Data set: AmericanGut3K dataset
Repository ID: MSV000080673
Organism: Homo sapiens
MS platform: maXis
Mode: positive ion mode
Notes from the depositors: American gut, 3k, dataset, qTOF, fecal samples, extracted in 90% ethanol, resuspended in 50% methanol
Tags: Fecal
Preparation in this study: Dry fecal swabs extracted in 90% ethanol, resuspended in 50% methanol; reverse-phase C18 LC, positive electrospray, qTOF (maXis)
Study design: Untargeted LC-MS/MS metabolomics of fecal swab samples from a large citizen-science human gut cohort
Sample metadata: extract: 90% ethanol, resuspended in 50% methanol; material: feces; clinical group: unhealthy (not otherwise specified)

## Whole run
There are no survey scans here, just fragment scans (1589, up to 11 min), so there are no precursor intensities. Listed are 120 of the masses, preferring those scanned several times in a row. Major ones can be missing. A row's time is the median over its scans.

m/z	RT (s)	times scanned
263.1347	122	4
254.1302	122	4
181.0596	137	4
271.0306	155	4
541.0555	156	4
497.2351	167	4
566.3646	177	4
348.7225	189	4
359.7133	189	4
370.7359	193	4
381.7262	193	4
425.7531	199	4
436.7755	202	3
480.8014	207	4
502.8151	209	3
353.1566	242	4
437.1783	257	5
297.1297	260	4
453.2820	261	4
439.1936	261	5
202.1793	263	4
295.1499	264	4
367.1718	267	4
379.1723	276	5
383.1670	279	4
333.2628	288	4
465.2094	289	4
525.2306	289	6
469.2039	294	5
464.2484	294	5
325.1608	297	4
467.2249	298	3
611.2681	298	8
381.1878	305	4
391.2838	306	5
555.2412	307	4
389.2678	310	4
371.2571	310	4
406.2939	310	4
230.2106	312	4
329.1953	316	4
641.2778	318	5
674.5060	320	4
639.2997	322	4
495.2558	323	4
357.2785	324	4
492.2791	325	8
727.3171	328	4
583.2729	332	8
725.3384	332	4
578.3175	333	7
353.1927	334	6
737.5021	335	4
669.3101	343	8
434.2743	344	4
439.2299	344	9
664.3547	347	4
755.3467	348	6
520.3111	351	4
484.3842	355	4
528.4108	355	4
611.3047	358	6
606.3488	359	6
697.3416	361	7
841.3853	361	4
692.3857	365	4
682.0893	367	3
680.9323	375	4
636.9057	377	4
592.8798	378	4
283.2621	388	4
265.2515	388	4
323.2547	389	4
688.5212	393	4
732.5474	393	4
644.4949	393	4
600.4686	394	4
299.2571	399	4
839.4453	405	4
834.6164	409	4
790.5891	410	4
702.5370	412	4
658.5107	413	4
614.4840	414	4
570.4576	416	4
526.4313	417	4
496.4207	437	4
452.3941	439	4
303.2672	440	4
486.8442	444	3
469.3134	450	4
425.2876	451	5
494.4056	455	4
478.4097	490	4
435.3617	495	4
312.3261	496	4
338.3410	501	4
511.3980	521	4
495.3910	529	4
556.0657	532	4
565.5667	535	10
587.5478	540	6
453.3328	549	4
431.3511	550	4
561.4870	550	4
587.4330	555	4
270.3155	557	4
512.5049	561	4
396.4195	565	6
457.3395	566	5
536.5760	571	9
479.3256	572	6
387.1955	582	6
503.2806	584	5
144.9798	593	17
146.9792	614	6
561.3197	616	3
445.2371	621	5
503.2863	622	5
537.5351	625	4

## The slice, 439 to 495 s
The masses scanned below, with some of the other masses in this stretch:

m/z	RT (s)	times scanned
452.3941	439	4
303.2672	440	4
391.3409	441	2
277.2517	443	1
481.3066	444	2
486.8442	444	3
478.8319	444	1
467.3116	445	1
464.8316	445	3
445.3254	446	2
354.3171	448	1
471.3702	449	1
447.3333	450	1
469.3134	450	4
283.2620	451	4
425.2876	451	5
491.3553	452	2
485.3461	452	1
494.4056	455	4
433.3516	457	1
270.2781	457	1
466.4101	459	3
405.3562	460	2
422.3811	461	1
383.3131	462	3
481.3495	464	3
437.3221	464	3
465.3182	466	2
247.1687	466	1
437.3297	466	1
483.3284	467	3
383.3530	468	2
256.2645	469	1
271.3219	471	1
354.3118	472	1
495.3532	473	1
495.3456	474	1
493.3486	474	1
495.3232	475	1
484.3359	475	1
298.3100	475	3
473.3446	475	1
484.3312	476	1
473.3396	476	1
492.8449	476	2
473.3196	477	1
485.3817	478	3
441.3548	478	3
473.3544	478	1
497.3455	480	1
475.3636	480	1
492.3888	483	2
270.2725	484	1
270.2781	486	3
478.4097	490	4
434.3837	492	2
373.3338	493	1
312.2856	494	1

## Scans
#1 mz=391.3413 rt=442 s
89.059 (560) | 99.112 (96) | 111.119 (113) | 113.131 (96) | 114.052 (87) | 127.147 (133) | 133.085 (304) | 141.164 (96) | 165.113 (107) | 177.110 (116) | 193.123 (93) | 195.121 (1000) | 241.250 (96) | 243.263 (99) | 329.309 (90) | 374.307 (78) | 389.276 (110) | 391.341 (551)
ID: Tentative composition C22H47O5+. This scan alone may not settle the call.

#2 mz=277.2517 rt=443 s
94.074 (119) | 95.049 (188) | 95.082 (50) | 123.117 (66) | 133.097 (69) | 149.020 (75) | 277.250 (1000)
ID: Tentative composition C19H33O+. This scan alone may not settle the call.

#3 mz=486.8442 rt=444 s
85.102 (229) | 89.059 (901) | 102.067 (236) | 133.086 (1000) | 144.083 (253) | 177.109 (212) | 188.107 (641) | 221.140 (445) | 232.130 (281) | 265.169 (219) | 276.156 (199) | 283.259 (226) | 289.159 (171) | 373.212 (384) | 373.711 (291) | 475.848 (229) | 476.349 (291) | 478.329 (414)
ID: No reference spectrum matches. Formula: undetermined. By mass alone: 89.059 C4H9O2+, 85.102 C6H13+.

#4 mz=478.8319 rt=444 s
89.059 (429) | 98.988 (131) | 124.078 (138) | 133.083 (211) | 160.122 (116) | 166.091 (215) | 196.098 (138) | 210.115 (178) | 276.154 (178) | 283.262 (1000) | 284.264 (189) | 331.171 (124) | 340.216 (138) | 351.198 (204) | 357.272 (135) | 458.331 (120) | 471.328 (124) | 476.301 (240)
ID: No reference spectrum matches. Formula: undetermined. By mass alone: 89.059 C4H9O2+.

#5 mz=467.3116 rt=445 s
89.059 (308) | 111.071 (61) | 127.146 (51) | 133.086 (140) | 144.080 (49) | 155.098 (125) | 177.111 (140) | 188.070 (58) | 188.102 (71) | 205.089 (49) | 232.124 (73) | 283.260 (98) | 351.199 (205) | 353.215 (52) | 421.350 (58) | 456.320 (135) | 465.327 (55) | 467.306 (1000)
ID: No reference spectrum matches. Formula: undetermined. By mass alone: 144.080 C10H10N+, 133.086 C6H13O3+, 89.059 C4H9O2+.

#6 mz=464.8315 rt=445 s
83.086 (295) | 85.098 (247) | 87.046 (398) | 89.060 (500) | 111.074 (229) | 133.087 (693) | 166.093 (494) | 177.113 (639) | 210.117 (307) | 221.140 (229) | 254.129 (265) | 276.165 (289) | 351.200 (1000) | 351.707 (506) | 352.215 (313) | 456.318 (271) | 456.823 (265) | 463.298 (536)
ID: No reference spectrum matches. Formula: undetermined. By mass alone: 89.060 C4H9O2+, 83.086 C6H11+.

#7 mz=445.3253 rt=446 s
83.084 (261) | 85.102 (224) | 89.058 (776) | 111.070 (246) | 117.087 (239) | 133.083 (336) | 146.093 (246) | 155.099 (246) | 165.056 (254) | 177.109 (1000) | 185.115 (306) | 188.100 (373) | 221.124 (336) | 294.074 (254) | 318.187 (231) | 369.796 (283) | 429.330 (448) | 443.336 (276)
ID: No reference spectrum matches. Formula: undetermined. By mass alone: 85.102 C6H13+.

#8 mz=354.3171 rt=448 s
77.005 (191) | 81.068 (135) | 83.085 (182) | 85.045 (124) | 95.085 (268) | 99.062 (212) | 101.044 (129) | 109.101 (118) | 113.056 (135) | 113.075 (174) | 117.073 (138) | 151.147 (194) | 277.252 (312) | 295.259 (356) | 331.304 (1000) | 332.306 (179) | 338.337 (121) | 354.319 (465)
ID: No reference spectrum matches. Formula: undetermined. By mass alone: 109.101 C8H13+, 95.085 C7H11+, 83.085 C6H11+.

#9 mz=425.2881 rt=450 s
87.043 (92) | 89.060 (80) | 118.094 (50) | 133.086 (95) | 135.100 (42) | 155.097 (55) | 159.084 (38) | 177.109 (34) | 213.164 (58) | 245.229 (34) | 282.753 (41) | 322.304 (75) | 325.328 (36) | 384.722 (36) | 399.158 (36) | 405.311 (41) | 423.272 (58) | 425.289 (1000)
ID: Tentative composition C22H42NaO6+. This scan alone may not settle the call.

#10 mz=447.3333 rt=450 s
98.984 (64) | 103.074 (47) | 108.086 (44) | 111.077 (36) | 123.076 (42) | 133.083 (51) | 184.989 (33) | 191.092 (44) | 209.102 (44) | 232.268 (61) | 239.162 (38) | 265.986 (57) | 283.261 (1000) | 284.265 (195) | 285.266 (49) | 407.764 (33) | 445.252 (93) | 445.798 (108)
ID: Tentatively 2-[2-[2-(2-hexadecanoyloxyethoxy)ethoxy]ethoxy]acetic acid, CCCCCCCCCCCCCCCC(=O)OCCOCCOCCOCC(=O)O or a related isomer (C24H46O7, [M+H]+).
Annotated peaks: 103.074 C5H11O2+ | 191.092 C8H15O5+ | 209.102 C8H17O6+ | 283.261 C18H35O2+

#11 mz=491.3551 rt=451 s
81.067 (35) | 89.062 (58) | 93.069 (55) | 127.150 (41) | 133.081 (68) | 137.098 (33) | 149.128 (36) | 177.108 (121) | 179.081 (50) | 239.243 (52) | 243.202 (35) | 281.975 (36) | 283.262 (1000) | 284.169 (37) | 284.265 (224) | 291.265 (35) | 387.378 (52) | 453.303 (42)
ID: Tentatively CCCCCCCCCCCCCCCC(=O)OCCOCCOCCOCCOCC(=O)O or a related isomer (C26H50O8, [M+H]+). This scan alone may not settle the call.
Annotated peaks: 93.069 C7H9+ | 283.262 C18H35O2+

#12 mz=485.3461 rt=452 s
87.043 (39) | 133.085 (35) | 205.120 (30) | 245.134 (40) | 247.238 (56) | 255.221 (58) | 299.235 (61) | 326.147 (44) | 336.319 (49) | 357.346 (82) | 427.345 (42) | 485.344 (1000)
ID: Tentative composition C27H49O7+. This scan alone may not settle the call.

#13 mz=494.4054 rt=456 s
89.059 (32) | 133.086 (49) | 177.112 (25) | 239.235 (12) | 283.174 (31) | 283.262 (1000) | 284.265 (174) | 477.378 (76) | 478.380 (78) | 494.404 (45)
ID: The ion is C26H56NO7+. Some main peaks are unassigned, so the spectrum may be mixed.

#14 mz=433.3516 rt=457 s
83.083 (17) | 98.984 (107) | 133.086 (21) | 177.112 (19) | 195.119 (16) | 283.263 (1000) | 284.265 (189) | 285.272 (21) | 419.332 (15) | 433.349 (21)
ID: [M+H]+ of C24H48O6; probably 2-[2-[2-(2-hydroxyethoxy)ethoxy]ethoxy]ethyl hexadecanoate, CCCCCCCCCCCCCCCC(=O)OCCOCCOCCOCCO or a near isomer. Class: Fatty Acyls.
Annotated peaks: 283.263 C18H35O2+ | 433.349 C24H49O6+ (precursor)

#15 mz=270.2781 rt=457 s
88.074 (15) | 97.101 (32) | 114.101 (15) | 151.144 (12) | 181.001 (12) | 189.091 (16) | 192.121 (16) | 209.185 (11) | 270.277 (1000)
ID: Tentative composition C17H36NO+.

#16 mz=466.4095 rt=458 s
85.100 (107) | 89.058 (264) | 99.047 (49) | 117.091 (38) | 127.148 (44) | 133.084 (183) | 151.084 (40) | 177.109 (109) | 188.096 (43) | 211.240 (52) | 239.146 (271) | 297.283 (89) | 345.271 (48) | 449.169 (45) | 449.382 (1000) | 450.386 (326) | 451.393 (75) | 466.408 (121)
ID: Tentative composition C25H56NO6+. This ion alone may not settle the call.

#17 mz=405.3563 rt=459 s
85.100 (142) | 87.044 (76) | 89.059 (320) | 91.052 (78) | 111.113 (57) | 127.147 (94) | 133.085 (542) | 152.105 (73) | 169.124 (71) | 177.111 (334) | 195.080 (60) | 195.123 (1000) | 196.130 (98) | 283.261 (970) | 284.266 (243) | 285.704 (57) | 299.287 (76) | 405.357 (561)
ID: C23H49O5+; most likely C23H48O5 as [M+H]+. No structure assigned. This scan alone may not settle the call.
Annotated peaks: 87.044 C4H7O2+ | 127.147 C9H19+ | 195.123 C8H19O5+ | 405.357 C23H49O5+ (precursor)
Possible structures for C23H48O5 [M+H]+ (probability): 0.37 2-[2-[2-(2-pentadecoxyethoxy)ethoxy]ethoxy]ethanol, CCCCCCCCCCCCCCCOCCOCCOCCOCCO | 0.03 CC(C)CCCC(C)CCCC(C)CCOCCOCCOCCOCCO | 0.60 something else

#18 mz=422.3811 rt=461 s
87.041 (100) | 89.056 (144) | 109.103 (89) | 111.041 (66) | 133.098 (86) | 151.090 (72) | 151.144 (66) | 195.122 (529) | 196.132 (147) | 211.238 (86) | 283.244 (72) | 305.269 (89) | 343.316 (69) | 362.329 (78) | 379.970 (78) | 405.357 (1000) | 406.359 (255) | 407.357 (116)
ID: Elutes with scan 17, and together they fit one molecule, C23H48O5, as [M+H]+ there and [M+NH4]+ here. So this ion is probably C23H52NO5+.
Annotated peaks: 195.122 C8H19O5+ | 305.269 C17H37O4+ | 405.357 C23H49O5+
Possible structures for C23H48O5 [M+NH4]+ (probability): 0.24 2-[2-[2-(2-pentadecoxyethoxy)ethoxy]ethoxy]ethanol, CCCCCCCCCCCCCCCOCCOCCOCCOCCO | 0.76 something else

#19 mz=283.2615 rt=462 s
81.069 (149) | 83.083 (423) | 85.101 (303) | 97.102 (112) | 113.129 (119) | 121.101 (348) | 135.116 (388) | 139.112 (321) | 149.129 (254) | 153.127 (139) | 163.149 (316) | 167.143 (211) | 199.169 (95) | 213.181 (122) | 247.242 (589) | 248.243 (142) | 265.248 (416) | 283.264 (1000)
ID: The ion is C18H35O2+.

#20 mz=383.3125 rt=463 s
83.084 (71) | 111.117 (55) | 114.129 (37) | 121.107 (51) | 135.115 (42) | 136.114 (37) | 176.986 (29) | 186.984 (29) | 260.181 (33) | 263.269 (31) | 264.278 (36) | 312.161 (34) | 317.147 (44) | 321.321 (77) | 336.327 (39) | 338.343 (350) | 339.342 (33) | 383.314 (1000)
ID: Tentative composition C21H44NaO4+. This ion alone may not settle the call.

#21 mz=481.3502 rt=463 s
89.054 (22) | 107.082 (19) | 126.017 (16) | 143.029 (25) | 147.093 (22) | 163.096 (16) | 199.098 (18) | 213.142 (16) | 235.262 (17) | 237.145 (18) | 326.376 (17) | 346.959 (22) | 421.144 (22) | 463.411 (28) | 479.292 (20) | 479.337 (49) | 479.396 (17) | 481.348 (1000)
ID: Tentative composition C26H50NaO6+. This ion alone may not settle the call.

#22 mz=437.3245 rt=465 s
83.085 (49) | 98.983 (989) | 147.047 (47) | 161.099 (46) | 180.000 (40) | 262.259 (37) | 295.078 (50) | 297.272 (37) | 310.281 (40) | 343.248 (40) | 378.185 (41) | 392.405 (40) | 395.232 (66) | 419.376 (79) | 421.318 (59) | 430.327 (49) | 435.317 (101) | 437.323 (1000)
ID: Tentatively 2-[2-(2-hydroxyethoxy)ethoxy]ethyl (Z)-octadec-9-enoate, CCCCCCCCC=CCCCCCCCC(=O)OCCOCCOCCO or a related isomer (C24H46O5, [M+Na]+). This ion alone may not settle the call.
Annotated peaks: 83.085 C6H11+ | 343.248 C19H35O5+ | 437.323 C24H46NaO5+ (precursor)

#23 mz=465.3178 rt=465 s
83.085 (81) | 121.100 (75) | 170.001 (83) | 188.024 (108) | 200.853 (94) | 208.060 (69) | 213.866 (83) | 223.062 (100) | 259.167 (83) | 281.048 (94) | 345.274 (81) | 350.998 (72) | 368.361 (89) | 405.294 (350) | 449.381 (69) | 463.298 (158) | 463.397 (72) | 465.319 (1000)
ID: Tentative composition C27H45O6+. This scan alone may not settle the call.

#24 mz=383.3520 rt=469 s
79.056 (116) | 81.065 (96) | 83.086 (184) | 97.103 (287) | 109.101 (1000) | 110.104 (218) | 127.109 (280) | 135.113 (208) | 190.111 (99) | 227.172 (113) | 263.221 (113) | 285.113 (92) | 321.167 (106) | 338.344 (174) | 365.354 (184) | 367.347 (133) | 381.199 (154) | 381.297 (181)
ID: The ion is C24H47O3+. Some main peaks are unassigned, so the spectrum may be mixed.

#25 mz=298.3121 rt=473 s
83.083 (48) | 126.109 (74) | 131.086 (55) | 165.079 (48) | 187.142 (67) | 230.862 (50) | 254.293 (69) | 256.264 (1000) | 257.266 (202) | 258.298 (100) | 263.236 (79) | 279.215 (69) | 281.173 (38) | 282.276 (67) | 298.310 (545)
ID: Tentatively Tridemorph, CCCCCCCCCCCCCN1CC(C)OC(C)C1 or a related isomer (C19H39NO, [M+H]+). This scan alone may not settle the call.
Annotated peaks: 256.264 C16H34NO+ | 298.310 C19H40NO+ (precursor)

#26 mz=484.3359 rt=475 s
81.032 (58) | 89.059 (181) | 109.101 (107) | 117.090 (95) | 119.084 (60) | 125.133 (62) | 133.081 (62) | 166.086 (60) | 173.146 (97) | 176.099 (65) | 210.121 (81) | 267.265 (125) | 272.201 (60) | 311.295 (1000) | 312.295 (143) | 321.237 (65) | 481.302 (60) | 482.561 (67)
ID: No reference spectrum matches. Formula: undetermined. By mass alone: 109.101 C8H13+, 89.059 C4H9O2+.

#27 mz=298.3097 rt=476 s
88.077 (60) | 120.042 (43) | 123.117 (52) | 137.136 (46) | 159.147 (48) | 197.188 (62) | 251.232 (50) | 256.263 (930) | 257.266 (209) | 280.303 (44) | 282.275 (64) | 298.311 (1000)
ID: C19H40NO+; most likely C19H39NO as [M+H]+. No structure assigned. This scan alone may not settle the call.
Annotated peaks: 123.117 C9H15+ | 256.263 C16H34NO+ | 298.311 C19H40NO+ (precursor)

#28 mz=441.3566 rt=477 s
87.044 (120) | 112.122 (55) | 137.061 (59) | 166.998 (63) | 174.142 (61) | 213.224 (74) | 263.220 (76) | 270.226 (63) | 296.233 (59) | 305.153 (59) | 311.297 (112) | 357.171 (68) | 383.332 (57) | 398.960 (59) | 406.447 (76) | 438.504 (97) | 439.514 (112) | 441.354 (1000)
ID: Tentative composition C26H49O5+. This scan alone may not settle the call.

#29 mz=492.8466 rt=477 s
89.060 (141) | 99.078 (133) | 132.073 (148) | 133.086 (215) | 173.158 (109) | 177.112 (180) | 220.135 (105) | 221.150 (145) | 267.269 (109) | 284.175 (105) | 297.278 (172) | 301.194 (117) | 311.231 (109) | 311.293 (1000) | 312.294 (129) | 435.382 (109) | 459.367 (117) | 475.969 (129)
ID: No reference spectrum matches. Formula: undetermined. By mass alone: 133.086 C6H13O3+, 89.060 C4H9O2+.

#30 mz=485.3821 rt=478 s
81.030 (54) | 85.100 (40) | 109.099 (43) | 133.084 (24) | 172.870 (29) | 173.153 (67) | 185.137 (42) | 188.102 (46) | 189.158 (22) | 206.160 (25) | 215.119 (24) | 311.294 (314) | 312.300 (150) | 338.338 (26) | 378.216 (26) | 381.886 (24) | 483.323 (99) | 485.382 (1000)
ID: Tentative composition C28H53O6+.
Annotated peaks: 173.153 C10H21O2+ | 311.294 C20H39O2+ | 485.382 C28H53O6+ (precursor)
Possible structures for C28H52O6 [M+H]+ (probability): 0.15 C=C(C)C(=O)OCCOCCOCCOC(=O)CCCCCCCCCCCCCCCCC | 0.04 2-octadecanoyloxy-2-octanoyloxyacetic acid, CCCCCCCCCCCCCCCCCC(=O)OC(OC(=O)CCCCCCC)C(=O)O | 0.81 something else

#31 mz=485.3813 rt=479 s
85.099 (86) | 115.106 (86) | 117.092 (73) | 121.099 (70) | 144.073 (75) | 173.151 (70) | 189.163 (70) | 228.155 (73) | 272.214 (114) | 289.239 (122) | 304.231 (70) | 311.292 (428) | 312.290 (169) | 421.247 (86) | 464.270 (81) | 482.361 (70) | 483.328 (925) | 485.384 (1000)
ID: Tentative composition C28H53O6+. This scan alone may not settle the call.

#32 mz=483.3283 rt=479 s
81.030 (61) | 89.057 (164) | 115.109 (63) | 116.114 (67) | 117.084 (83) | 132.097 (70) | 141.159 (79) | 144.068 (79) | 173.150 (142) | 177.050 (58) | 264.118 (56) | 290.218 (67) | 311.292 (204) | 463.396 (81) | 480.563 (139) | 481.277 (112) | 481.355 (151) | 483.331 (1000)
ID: Tentative composition C25H48NaO7+. This ion alone may not settle the call.

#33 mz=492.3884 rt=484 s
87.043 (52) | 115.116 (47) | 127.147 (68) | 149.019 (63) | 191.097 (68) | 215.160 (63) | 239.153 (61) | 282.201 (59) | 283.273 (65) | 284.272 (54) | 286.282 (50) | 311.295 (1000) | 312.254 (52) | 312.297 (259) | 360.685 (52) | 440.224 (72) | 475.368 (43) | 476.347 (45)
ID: Tentative composition C26H54NO7+. This ion alone may not settle the call.
Annotated peaks: 127.147 C9H19+ | 311.295 C20H39O2+

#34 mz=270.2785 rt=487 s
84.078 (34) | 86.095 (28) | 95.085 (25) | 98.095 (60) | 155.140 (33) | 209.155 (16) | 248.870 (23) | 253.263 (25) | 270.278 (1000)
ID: Tentative composition C17H36NO+.

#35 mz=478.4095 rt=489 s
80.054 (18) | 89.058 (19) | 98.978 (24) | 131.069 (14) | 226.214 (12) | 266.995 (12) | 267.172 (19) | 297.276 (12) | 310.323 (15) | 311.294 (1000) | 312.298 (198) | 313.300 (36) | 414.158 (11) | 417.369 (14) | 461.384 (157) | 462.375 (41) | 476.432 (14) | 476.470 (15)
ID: The ion is C26H56NO6+. Some main peaks are unassigned, so the spectrum may be mixed.

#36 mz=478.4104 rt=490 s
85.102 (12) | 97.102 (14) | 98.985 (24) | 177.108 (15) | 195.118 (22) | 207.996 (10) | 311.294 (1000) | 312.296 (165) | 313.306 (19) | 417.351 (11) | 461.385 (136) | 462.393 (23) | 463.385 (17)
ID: The ion is C26H56NO6+. Some main peaks are unassigned, so the spectrum may be mixed.

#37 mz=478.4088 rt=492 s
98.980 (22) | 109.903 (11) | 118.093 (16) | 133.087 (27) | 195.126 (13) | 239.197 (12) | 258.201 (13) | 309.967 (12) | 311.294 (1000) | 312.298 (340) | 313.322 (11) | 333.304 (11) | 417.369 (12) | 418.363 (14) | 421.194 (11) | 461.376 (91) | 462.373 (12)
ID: The ion is C26H56NO6+. Some main peaks are unassigned, so the spectrum may be mixed.

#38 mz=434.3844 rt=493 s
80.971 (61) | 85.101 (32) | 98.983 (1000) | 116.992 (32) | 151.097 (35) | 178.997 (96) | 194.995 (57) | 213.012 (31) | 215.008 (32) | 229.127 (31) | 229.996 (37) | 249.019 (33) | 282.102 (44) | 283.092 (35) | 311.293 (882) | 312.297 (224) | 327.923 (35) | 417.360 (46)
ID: The ion is C24H52NO5+. Some main peaks are unassigned, so the spectrum may be mixed.

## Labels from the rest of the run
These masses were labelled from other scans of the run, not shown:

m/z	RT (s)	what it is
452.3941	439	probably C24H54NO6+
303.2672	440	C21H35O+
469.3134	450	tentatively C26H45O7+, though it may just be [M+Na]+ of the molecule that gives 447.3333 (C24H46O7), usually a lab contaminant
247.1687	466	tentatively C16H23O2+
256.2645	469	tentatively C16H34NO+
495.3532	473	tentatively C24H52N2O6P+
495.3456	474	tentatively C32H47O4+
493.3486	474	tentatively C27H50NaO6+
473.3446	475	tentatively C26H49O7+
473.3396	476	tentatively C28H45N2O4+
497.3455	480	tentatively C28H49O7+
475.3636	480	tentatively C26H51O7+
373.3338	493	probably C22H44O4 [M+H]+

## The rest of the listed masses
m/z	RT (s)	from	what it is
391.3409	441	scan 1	tentatively C22H47O5+
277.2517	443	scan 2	tentatively C19H33O+
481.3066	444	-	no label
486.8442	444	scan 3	no label
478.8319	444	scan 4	no label
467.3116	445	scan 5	no label
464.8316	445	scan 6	no label
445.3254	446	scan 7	no label
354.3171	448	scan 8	no label
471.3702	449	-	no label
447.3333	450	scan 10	tentatively 2-[2-[2-(2-hexadecanoyloxyethoxy)ethoxy]ethoxy]acetic acid or an isomer, C24H46O7 [M+H]+, usually a lab contaminant
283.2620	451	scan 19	probably C18H35O2+
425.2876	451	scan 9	tentatively C22H42NaO6+
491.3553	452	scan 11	tentatively CCCCCCCCCCCCCCCC(=O)OCCOCCOCCOCCOCC(=O)O or an isomer, C26H50O8 [M+H]+, usually a lab contaminant
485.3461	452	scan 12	tentatively C27H49O7+
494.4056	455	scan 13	probably C26H56NO7+ (the spectrum may be mixed)
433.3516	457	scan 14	likely 2-[2-[2-(2-hydroxyethoxy)ethoxy]ethoxy]ethyl hexadecanoate or an isomer, C24H48O6 [M+H]+, usually a lab contaminant
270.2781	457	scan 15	tentatively C17H36NO+
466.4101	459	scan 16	tentatively C25H56NO6+
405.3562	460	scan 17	probably C23H48O5 [M+H]+
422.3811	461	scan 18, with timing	probably [M+NH4]+ of the molecule that gives 405.3562 (C23H48O5)
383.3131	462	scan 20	tentatively C21H44NaO4+
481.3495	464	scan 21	tentatively C26H50NaO6+
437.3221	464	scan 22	tentatively 2-[2-(2-hydroxyethoxy)ethoxy]ethyl (Z)-octadec-9-enoate or an isomer, C24H46O5 [M+Na]+, usually a lab contaminant
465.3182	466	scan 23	tentatively C27H45O6+
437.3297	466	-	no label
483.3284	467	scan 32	tentatively C25H48NaO7+
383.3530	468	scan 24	probably C24H47O3+ (the spectrum may be mixed)
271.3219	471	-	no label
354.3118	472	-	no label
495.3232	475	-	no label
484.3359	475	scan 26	no label
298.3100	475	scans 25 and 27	tentatively Tridemorph or an isomer, C19H39NO [M+H]+
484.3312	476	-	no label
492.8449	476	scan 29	no label
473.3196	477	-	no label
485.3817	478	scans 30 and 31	tentatively C28H53O6+
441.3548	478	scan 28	tentatively C26H49O5+
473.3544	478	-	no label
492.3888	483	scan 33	tentatively C26H54NO7+
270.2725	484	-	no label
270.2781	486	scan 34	tentatively C17H36NO+
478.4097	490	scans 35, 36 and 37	probably C26H56NO6+ (the spectrum may be mixed)
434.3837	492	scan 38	probably C24H52NO5+ (the spectrum may be mixed)
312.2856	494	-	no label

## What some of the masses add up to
- At 460 s, 2 masses probably come from one molecule, C23H48O5: 405.3562 [M+H]+ and 422.3811 [M+NH4]+.